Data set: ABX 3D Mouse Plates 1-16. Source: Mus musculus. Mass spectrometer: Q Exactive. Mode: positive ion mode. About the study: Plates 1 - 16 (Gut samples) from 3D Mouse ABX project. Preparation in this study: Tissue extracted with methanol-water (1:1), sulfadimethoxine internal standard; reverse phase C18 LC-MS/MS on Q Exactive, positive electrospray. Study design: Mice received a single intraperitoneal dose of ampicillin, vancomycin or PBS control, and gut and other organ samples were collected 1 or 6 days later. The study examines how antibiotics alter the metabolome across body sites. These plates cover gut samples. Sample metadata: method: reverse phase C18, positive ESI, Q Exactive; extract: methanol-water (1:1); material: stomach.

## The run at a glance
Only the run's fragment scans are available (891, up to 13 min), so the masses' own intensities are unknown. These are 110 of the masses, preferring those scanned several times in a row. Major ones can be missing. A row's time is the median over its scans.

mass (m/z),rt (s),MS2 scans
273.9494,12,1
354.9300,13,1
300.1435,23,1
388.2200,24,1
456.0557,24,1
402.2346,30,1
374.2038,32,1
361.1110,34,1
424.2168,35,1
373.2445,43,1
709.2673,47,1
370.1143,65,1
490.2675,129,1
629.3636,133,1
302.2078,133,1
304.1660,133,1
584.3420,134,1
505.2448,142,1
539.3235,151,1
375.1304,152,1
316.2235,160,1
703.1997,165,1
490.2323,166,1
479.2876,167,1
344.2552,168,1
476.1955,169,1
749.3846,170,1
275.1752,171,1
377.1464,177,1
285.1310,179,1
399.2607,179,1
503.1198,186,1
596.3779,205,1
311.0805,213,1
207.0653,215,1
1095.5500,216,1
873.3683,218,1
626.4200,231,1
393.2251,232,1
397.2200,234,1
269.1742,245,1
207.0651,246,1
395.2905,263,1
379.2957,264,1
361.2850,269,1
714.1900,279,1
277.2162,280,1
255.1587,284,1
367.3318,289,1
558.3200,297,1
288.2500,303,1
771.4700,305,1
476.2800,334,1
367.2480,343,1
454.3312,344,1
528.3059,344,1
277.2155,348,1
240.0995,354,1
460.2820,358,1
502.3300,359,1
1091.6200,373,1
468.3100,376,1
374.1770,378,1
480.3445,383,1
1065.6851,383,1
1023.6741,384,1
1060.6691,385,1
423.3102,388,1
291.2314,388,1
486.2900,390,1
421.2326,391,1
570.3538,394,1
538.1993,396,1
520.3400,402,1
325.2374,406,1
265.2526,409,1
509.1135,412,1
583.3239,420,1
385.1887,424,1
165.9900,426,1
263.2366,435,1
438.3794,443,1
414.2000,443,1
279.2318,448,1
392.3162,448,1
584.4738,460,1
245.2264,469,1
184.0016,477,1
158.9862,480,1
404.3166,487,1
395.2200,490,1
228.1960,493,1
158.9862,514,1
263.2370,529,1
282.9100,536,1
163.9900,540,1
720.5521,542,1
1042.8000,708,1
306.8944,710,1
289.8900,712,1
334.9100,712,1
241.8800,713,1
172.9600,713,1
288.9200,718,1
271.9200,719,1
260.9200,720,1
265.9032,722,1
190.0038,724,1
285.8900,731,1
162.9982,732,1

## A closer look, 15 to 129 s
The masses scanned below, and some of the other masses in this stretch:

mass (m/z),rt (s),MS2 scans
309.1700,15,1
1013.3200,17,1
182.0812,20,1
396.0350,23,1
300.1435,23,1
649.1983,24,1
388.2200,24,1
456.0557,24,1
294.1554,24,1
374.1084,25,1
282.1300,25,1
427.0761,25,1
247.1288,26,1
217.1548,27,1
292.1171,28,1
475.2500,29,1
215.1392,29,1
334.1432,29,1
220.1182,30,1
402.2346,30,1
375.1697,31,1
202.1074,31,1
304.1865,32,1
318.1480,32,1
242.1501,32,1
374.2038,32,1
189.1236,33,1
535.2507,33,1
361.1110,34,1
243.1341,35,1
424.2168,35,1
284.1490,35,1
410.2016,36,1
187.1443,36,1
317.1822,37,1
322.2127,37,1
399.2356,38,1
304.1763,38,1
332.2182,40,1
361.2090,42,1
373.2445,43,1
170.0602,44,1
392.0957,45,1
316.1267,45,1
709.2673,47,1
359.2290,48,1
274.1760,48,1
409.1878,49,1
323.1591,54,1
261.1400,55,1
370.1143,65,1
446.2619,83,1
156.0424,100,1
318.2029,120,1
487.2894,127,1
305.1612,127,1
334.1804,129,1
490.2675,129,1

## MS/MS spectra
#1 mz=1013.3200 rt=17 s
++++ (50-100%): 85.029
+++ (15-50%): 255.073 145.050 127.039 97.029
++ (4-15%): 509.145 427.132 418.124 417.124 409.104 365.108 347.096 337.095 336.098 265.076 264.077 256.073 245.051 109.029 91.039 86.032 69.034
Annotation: By mass alone: 127.039 C6H7O3+, 109.029 C6H5O2+, 97.029 C5H5O2+, 91.039 C3H7O3+, 85.029 C4H5O2+, 69.034 C4H5O+.

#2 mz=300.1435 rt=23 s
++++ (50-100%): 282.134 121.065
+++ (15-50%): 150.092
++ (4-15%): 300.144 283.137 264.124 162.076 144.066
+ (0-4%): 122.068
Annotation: Ion C14H22NO6+, likely [M+H]+ of C14H21NO6; structure open. Estimated probability 1.00.
Ranked candidates for C14H21NO6 [M+H]+:
- 0.06 Oc1ccc(CCNCC2(O)OCC(O)C(O)C2O)cc1 (in silico)
- 0.05 OCC1OC(O)(CNCCc2ccc(O)cc2)C(O)C1O (in silico)
- 0.89 not listed
Peak formulas, by exact mass:
- 121.065 C8H9O+
- 144.066 C6H10NO3+
- 150.092 C9H12NO+
- 162.076 C6H12NO4+
- 264.124 C14H18NO4+
- 282.134 C14H20NO5+
- 300.144 C14H22NO6+ precursor

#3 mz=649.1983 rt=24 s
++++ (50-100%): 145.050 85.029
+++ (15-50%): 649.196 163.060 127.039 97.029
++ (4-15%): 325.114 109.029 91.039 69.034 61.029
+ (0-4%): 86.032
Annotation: Best formula C27H36O18 as [M+H]+; not identified further.
Peak formulas, by exact mass:
- 61.029 C2H5O2+
- 69.034 C4H5O+
- 85.029 C4H5O2+
- 91.039 C3H7O3+
- 97.029 C5H5O2+
- 109.029 C6H5O2+
- 127.039 C6H7O3+
- 145.050 C6H9O4+
- 163.060 C6H11O5+
- 325.114 C12H21O10+
- 649.196 C27H37O18+ precursor

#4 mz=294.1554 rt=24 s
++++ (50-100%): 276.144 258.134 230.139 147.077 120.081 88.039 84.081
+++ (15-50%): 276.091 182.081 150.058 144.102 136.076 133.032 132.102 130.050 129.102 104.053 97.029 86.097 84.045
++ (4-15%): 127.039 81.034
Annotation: Ion C12H24NO7+, likely [M+H]+ of C12H23NO7; structure open. Estimated probability 0.89. Likely class: Carboxylic acids and derivatives.
Ranked candidates for C12H23NO7 [M+H]+:
- 0.07 CC(C)CC(NC(C=O)C(O)C(O)C(O)CO)C(=O)O
- 0.06 CC(C)CC(NCC(=O)C(O)C(O)C(O)CO)C(=O)O
- 0.87 not listed
Peak formulas, by exact mass:
- 81.034 C5H5O+
- 84.045 C4H6NO+
- 84.081 C5H10N+
- 86.097 C5H12N+
- 88.039 C3H6NO2+
- 97.029 C5H5O2+
- 120.081 C8H10N+
- 127.039 C6H7O3+
- 130.050 C5H8NO3+
- 132.102 C6H14NO2+
- 136.076 C8H10NO+
- 144.102 C7H14NO2+
- 182.081 C9H12NO3+
- 230.139 C11H20NO4+
- 258.134 C12H20NO5+
- 276.144 C12H22NO6+

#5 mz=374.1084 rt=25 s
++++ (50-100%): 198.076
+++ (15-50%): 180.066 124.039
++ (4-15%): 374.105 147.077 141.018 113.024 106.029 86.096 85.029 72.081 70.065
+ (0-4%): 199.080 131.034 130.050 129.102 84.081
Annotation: Ion C15H20NO10+, likely [M+H]+ of C15H19NO10; structure open. Estimated probability 0.94. Likely class: Organooxygen compounds.
Ranked candidates for C15H19NO10 [M+H]+:
- 0.15 O=C(OCC(O)COC1OC(C(=O)O)C(O)C(O)C1O)c1cccnc1 (in silico)
- 0.06 O=C(OCC(CO)OC1OC(C(=O)O)C(O)C(O)C1O)c1cccnc1 (in silico)
- 0.79 not listed
Peak formulas, by exact mass:
- 70.065 C4H8N+
- 72.081 C4H10N+
- 85.029 C4H5O2+
- 86.096 C5H12N+
- 106.029 C6H4NO+
- 113.024 C5H5O3+
- 124.039 C6H6NO2+
- 141.018 C6H5O4+
- 180.066 C9H10NO3+
- 198.076 C9H12NO4+
- 374.105 C15H20NO10+ precursor

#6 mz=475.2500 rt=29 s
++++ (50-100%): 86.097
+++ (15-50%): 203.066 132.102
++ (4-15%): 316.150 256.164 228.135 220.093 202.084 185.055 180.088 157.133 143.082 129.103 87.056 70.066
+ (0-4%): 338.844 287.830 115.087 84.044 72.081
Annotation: Ion C19H35N6O8+, likely [M+H]+ of C19H34N6O8; structure open. Estimated probability 0.96.
Peak formulas, by exact mass:
- 70.066 C4H8N+
- 86.097 C5H12N+
- 87.056 C3H7N2O+
- 129.103 C6H13N2O+
- 132.102 C6H14NO2+
- 143.082 C6H11N2O2+
- 157.133 C8H17N2O+
- 180.088 C7H10N5O+
- 185.055 C7H9N2O4+
- 203.066 C7H11N2O5+
- 220.093 C7H14N3O5+
- 228.135 C10H18N3O3+
- 316.150 C13H22N3O6+

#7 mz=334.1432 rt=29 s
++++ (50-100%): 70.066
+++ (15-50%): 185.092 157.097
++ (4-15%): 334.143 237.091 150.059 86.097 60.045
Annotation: Ion C13H24N3O5S+, likely [M+H]+ of C13H23N3O5S; structure open. Estimated probability 1.00.
Ranked candidates for C13H23N3O5S [M+H]+:
- 0.43 Pro-Ser-Met, CSCCC(NC(=O)C(CO)NC(=O)C1CCCN1)C(=O)O
- 0.57 not listed
Peak formulas, by exact mass:
- 60.045 C2H6NO+
- 70.066 C4H8N+
- 86.097 C5H12N+
- 150.059 C5H12NO2S+
- 157.097 C7H13N2O2+
- 185.092 C8H13N2O3+
- 237.091 C8H17N2O4S+
- 334.143 C13H24N3O5S+ precursor

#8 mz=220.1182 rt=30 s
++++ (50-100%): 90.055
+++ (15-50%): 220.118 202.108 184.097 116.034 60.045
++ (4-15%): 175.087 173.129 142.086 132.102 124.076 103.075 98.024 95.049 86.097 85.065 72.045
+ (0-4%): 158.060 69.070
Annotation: Neutral formula C9H17NO5 ([M+H]+); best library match pantothenic acid, SMILES CC(C)(CO)C(O)C(=O)NCCC(=O)O.
Peak formulas, by exact mass:
- 69.070 C5H9+
- 72.045 C3H6NO+
- 85.065 C5H9O+
- 86.097 C5H12N+
- 90.055 C3H8NO2+
- 95.049 C6H7O+
- 98.024 C4H4NO2+
- 103.075 C5H11O2+ (piece *C(O)C(C)(C)CO)
- 116.034 C4H6NO3+ (piece *C(=O)NCCC(=O)O)
- 124.076 C7H10NO+
- 142.086 C7H12NO2+
- 184.097 C9H14NO3+
- 202.108 C9H16NO4+
- 220.118 C9H18NO5+ precursor

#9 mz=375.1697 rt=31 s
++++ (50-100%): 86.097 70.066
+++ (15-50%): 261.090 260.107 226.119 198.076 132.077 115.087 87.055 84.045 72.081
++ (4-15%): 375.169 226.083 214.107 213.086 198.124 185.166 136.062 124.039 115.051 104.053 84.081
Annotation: Ion C15H27N4O5S+, likely [M+H]+ of C15H26N4O5S; structure open. Estimated probability 0.98. Likely class: Carboxylic acids and derivatives.
Ranked candidates for C15H26N4O5S [M+H]+:
- 0.31 Pro-Gln-Met, CSCCC(NC(=O)C(CCC(N)=O)NC(=O)C1CCCN1)C(=O)O
- 0.69 not listed
Peak formulas, by exact mass:
- 70.066 C4H8N+
- 72.081 C4H10N+
- 84.045 C4H6NO+
- 84.081 C5H10N+
- 86.097 C5H12N+
- 87.055 C3H7N2O+
- 104.053 C4H10NS+
- 115.051 C4H7N2O2+
- 115.087 C5H11N2O+
- 124.039 C6H6NO2+
- 132.077 C4H10N3O2+
- 185.166 C10H21N2O+
- 198.076 C9H12NO4+
- 198.124 C9H16N3O2+
- 214.107 C10H16NO4+
- 226.083 C9H12N3O4+
- 226.119 C10H16N3O3+
- 260.107 C10H18N3O3S+
- 261.090 C10H17N2O4S+
- 375.169 C15H27N4O5S+ precursor

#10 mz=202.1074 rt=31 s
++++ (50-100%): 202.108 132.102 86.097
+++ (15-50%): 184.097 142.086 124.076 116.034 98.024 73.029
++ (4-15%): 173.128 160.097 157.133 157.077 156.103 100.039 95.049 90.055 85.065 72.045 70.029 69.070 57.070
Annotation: Appears at about the same time as scan 8, and the two masses fit one molecule, C9H17NO5, as [M+H]+ there and [M+H-H2O]+ here. That would make the ion C9H16NO4+.
Peak formulas, by exact mass:
- 57.070 C4H9+
- 69.070 C5H9+
- 70.029 C3H4NO+
- 72.045 C3H6NO+
- 73.029 C3H5O2+
- 85.065 C5H9O+
- 86.097 C5H12N+
- 90.055 C3H8NO2+
- 95.049 C6H7O+
- 98.024 C4H4NO2+
- 100.039 C4H6NO2+
- 116.034 C4H6NO3+
- 124.076 C7H10NO+
- 132.102 C6H14NO2+
- 142.086 C7H12NO2+
- 156.103 C8H14NO2+
- 160.097 C7H14NO3+
- 184.097 C9H14NO3+
- 202.108 C9H16NO4+ precursor

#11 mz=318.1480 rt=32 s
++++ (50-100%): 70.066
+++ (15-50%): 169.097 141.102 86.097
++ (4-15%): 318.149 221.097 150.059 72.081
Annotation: Ion C13H24N3O4S+, likely [M+H]+ of C13H23N3O4S; structure open. Estimated probability 0.99. Likely class: Carboxylic acids and derivatives.
Ranked candidates for C13H23N3O4S [M+H]+:
- 0.45 Pro-Ala-Met, CSCCC(NC(=O)C(C)NC(=O)C1CCCN1)C(=O)O
- 0.55 not listed
Peak formulas, by exact mass:
- 70.066 C4H8N+
- 72.081 C4H10N+
- 86.097 C5H12N+
- 141.102 C7H13N2O+
- 150.059 C5H12NO2S+
- 169.097 C8H13N2O2+
- 221.097 C8H17N2O3S+
- 318.149 C13H24N3O4S+ precursor

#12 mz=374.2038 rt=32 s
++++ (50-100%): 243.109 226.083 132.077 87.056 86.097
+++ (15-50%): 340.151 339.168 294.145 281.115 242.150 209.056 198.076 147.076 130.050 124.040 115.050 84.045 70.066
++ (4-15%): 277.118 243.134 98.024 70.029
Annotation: Ion C15H28N5O6+, likely [M+H]+ of C15H27N5O6; structure open. Estimated probability 0.99.
Ranked candidates for C15H27N5O6 [M+H]+:
- 0.21 Asn-Gln-Ile, CCC(C)C(NC(=O)C(CCC(N)=O)NC(=O)C(N)CC(N)=O)C(=O)O
- 0.07 Asn-Gln-Leu, CC(C)CC(NC(=O)C(CCC(N)=O)NC(=O)C(N)CC(N)=O)C(=O)O
- 0.72 not listed
Peak formulas, by exact mass:
- 70.029 C3H4NO+
- 70.066 C4H8N+
- 84.045 C4H6NO+
- 86.097 C5H12N+
- 87.056 C3H7N2O+
- 98.024 C4H4NO2+
- 115.050 C4H7N2O2+
- 124.040 C6H6NO2+
- 130.050 C5H8NO3+
- 132.077 C4H10N3O2+
- 147.076 C5H11N2O3+
- 198.076 C9H12NO4+
- 226.083 C9H12N3O4+
- 242.150 C11H20N3O3+
- 243.109 C9H15N4O4+
- 243.134 C11H19N2O4+
- 277.118 C14H17N2O4+
- 281.115 C13H17N2O5+
- 294.145 C14H20N3O4+
- 339.168 C15H23N4O5+

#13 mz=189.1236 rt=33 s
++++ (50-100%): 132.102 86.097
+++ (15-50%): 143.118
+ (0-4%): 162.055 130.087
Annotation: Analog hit: Gly-Val | CC(C)C(NC(=O)CN)C(=O)O | [M+H]+ | delta +14.0157 | +CH2. Likely C8H16N2O3, observed as [M+H]+. Probably one more CH2 (methylated form or homolog); the site is not known.
Peak formulas, by exact mass:
- 86.097 C5H12N+
- 130.087 C6H12NO2+
- 132.102 C6H14NO2+
- 143.118 C7H15N2O+

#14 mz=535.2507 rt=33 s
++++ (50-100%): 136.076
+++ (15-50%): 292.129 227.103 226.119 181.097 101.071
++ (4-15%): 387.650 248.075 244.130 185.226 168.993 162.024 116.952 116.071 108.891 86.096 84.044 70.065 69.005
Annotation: Ion C24H35N6O8+, likely [M+H]+ of C24H34N6O8; structure open. Estimated probability 0.98. Likely class: Polypeptides.
Ranked candidates for C24H34N6O8 [M+H]+:
- 0.21 NC(=O)CCC(NC(=O)C(N)Cc1ccc(O)cc1)C(=O)NC(CCC(N)=O)C(=O)N1CCCC1C(=O)O (in silico)
- 0.79 not listed
Peak formulas, by exact mass:
- 70.065 C4H8N+
- 84.044 C4H6NO+
- 86.096 C5H12N+
- 101.071 C4H9N2O+
- 116.071 C5H10NO2+
- 136.076 C8H10NO+
- 181.097 C9H13N2O2+
- 185.226 C13H29+
- 226.119 C10H16N3O3+
- 227.103 C10H15N2O4+
- 244.130 C10H18N3O4+
- 292.129 C14H18N3O4+

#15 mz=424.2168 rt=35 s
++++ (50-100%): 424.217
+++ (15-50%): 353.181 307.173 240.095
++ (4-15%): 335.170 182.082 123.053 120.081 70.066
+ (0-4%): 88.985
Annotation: Ion C17H31N5NaO6+, likely [M+Na]+ of C17H31N5O6; structure open. Estimated probability 0.96. Likely class: Polypeptides.
Ranked candidates for C17H31N5O6 [M+Na]+:
- 0.14 CCC(C)C(NC(=O)C(C)NC(=O)C(N)CCC(N)=O)C(=O)NC(C)C(=O)O (in silico)
- 0.05 CC(C)CC(NC(=O)C(C)NC(=O)C(N)CCC(N)=O)C(=O)NC(C)C(=O)O (in silico)
- 0.81 not listed
Peak formulas, by exact mass:
- 70.066 C4H8N+
- 120.081 C8H10N+
- 123.053 C4H8N2NaO+
- 182.082 C9H12NO3+
- 240.095 C8H15N3NaO4+
- 424.217 C17H31N5NaO6+ precursor

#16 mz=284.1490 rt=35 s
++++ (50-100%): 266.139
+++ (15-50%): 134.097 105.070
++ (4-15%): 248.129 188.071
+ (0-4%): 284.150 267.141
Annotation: Ion C14H22NO5+, likely [M+H]+ of C14H21NO5; structure open. Estimated probability 0.98.
Ranked candidates for C14H21NO5 [M+H]+:
- 0.14 3,4,5,6-tetrahydroxy-2-(2-phenylethylamino)hexanal, O=CC(NCCc1ccccc1)C(O)C(O)C(O)CO
- 0.05 OCC1OC(O)(CNCCc2ccccc2)C(O)C1O (in silico)
- 0.05 OC1COC(O)(CNCCc2ccccc2)C(O)C1O (in silico)
- 0.03 OCC1(O)OC(CNCCc2ccccc2)C(O)C1O
- 0.73 not listed
Peak formulas, by exact mass:
- 105.070 C8H9+
- 134.097 C9H12N+
- 188.071 C11H10NO2+
- 248.129 C14H18NO3+
- 266.139 C14H20NO4+
- 284.150 C14H22NO5+ precursor

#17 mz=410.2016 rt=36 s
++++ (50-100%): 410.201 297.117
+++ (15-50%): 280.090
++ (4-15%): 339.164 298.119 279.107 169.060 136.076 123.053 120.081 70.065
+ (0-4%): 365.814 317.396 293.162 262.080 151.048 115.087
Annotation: Ion C16H29N5NaO6+, likely [M+Na]+ of C16H29N5O6; structure open. Estimated probability 0.90.
Peak formulas, by exact mass:
- 70.065 C4H8N+
- 120.081 C8H10N+
- 123.053 C4H8N2NaO+
- 136.076 C8H10NO+
- 279.107 C10H16N4NaO4+
- 280.090 C10H15N3NaO5+
- 297.117 C10H18N4NaO5+
- 339.164 C13H24N4NaO5+
- 410.201 C16H29N5NaO6+ precursor

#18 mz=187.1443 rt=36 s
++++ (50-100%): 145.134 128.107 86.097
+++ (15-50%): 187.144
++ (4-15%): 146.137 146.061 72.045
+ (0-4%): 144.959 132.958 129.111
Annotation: C9H18N2O2, seen as [M+H]+. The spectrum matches N-(5-acetamidopentyl)acetamide, CC(=O)NCCCCCNC(C)=O (MSI level 2).
Peak formulas, by exact mass:
- 72.045 C3H6NO+
- 86.097 C5H12N+
- 128.107 C7H14NO+ (piece *CCCCCNC(C)=O)
- 145.134 C7H17N2O+
- 187.144 C9H19N2O2+ precursor

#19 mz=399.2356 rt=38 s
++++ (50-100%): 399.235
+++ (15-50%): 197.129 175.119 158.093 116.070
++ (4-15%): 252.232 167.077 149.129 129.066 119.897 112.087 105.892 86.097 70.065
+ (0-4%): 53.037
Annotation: Ion C17H31N6O5+, likely [M+H]+ of C17H30N6O5; structure open. Estimated probability 0.93. Likely class: Polypeptides.
Ranked candidates for C17H30N6O5 [M+H]+:
- 0.21 Pyroglutamylisoleucylarginine, CCC(C)C(NC(=O)C1CCC(=O)N1)C(=O)NC(CCCN=C(N)N)C(=O)O
- 0.13 CC(C)CC(NC(=O)C1CCC(=O)N1)C(=O)NC(CCCN=C(N)N)C(=O)O
- 0.66 not listed
Peak formulas, by exact mass:
- 70.065 C4H8N+
- 86.097 C5H12N+
- 112.087 C5H10N3+
- 116.070 C5H10NO2+
- 129.066 C5H9N2O2+
- 149.129 C6H17N2O2+
- 158.093 C6H12N3O2+
- 175.119 C6H15N4O2+
- 197.129 C10H17N2O2+
- 399.235 C17H31N6O5+ precursor

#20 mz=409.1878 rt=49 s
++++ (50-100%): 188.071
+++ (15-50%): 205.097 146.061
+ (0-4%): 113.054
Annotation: The ion is C22H25N4O4+. Estimated probability 0.99. Likely class: Indoles and derivatives.
Peak formulas, by exact mass:
- 146.061 C9H8NO+
- 188.071 C11H10NO2+
- 205.097 C11H13N2O2+

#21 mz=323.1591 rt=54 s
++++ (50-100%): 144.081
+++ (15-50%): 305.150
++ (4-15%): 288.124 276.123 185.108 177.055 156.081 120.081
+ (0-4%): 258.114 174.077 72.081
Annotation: Ion C16H23N2O5+, likely [M+H]+ of C16H22N2O5; structure open. Estimated probability 0.92.
Peak formulas, by exact mass:
- 120.081 C8H10N+
- 144.081 C10H10N+
- 156.081 C11H10N+
- 177.055 C10H9O3+
- 185.108 C12H13N2+
- 276.123 C15H18NO4+
- 288.124 C16H18NO4+
- 305.150 C16H21N2O4+

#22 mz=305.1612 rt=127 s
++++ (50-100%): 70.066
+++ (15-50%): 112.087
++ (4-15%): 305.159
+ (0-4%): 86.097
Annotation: Ion formula probably C15H21N4O3+. Estimated probability 0.54.
Ranked candidates for C15H20N4O3 [M+H]+:
- 0.13 COc1cc(C=CC(=O)NC2CCCN2C(=N)N)ccc1O (in silico)
- 0.87 not listed
Peak formulas, by exact mass:
- 70.066 C4H8N+
- 112.087 C5H10N3+
- 305.159 C15H21N4O3+ precursor

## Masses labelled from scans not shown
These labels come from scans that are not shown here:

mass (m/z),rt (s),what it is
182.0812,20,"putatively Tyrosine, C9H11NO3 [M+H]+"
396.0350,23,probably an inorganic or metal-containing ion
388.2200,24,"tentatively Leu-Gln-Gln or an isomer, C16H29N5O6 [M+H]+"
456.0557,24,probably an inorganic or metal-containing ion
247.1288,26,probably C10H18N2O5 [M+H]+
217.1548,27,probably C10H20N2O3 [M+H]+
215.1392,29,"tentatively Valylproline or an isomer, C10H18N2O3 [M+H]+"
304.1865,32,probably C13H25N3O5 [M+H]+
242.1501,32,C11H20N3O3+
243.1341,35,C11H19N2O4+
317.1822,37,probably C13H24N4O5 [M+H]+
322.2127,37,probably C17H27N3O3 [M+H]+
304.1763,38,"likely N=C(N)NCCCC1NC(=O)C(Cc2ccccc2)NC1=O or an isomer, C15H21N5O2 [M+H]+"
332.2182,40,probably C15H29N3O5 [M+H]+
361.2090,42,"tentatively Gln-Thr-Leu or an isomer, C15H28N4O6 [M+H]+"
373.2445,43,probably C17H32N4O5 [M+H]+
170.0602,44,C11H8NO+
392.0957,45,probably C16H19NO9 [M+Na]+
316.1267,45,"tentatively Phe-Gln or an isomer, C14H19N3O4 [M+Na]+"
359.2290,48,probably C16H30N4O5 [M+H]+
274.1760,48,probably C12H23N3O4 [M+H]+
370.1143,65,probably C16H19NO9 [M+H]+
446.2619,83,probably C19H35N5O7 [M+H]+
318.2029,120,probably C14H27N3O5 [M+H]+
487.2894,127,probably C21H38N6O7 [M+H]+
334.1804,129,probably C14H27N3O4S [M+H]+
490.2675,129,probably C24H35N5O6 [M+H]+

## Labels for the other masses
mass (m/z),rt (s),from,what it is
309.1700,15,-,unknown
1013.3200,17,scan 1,unknown
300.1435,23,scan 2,probably C14H21NO6 [M+H]+
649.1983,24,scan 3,probably C27H36O18 [M+H]+
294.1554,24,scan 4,probably C12H23NO7 [M+H]+
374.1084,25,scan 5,probably C15H19NO10 [M+H]+
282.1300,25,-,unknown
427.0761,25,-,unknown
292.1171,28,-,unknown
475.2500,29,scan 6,probably C19H34N6O8 [M+H]+
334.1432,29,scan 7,probably C13H23N3O5S [M+H]+
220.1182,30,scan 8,"putatively pantothenic acid, C9H17NO5 [M+H]+"
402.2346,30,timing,probably [M+H]+ of the molecule that gives 424.2168 (C17H31N5O6)
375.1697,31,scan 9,probably C15H26N4O5S [M+H]+
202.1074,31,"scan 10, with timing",probably [M+H-H2O]+ of the molecule that gives 220.1182 (putatively pantothenic acid)
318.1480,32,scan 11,probably C13H23N3O4S [M+H]+
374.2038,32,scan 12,probably C15H27N5O6 [M+H]+
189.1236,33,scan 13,probably C8H16N2O3 [M+H]+
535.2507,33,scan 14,probably C24H34N6O8 [M+H]+
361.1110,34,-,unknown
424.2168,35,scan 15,probably C17H31N5O6 [M+Na]+
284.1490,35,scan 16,probably C14H21NO5 [M+H]+
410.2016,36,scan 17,probably C16H29N5O6 [M+Na]+
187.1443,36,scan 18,"putatively N-(5-acetamidopentyl)acetamide, C9H18N2O2 [M+H]+"
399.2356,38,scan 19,probably C17H30N6O5 [M+H]+
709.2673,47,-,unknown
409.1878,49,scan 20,C22H25N4O4+
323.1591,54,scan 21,probably C16H22N2O5 [M+H]+
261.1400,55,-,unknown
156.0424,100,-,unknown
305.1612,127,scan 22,tentatively C15H21N4O3+

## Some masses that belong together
- At 30 s, 2 masses probably come from one molecule, putatively pantothenic acid (C9H17NO5): 220.1182 [M+H]+ and 202.1074 [M+H-H2O]+.
- At 35 s, 2 masses probably come from one molecule, C17H31N5O6: 424.2168 [M+Na]+ and 402.2346 [M+H]+.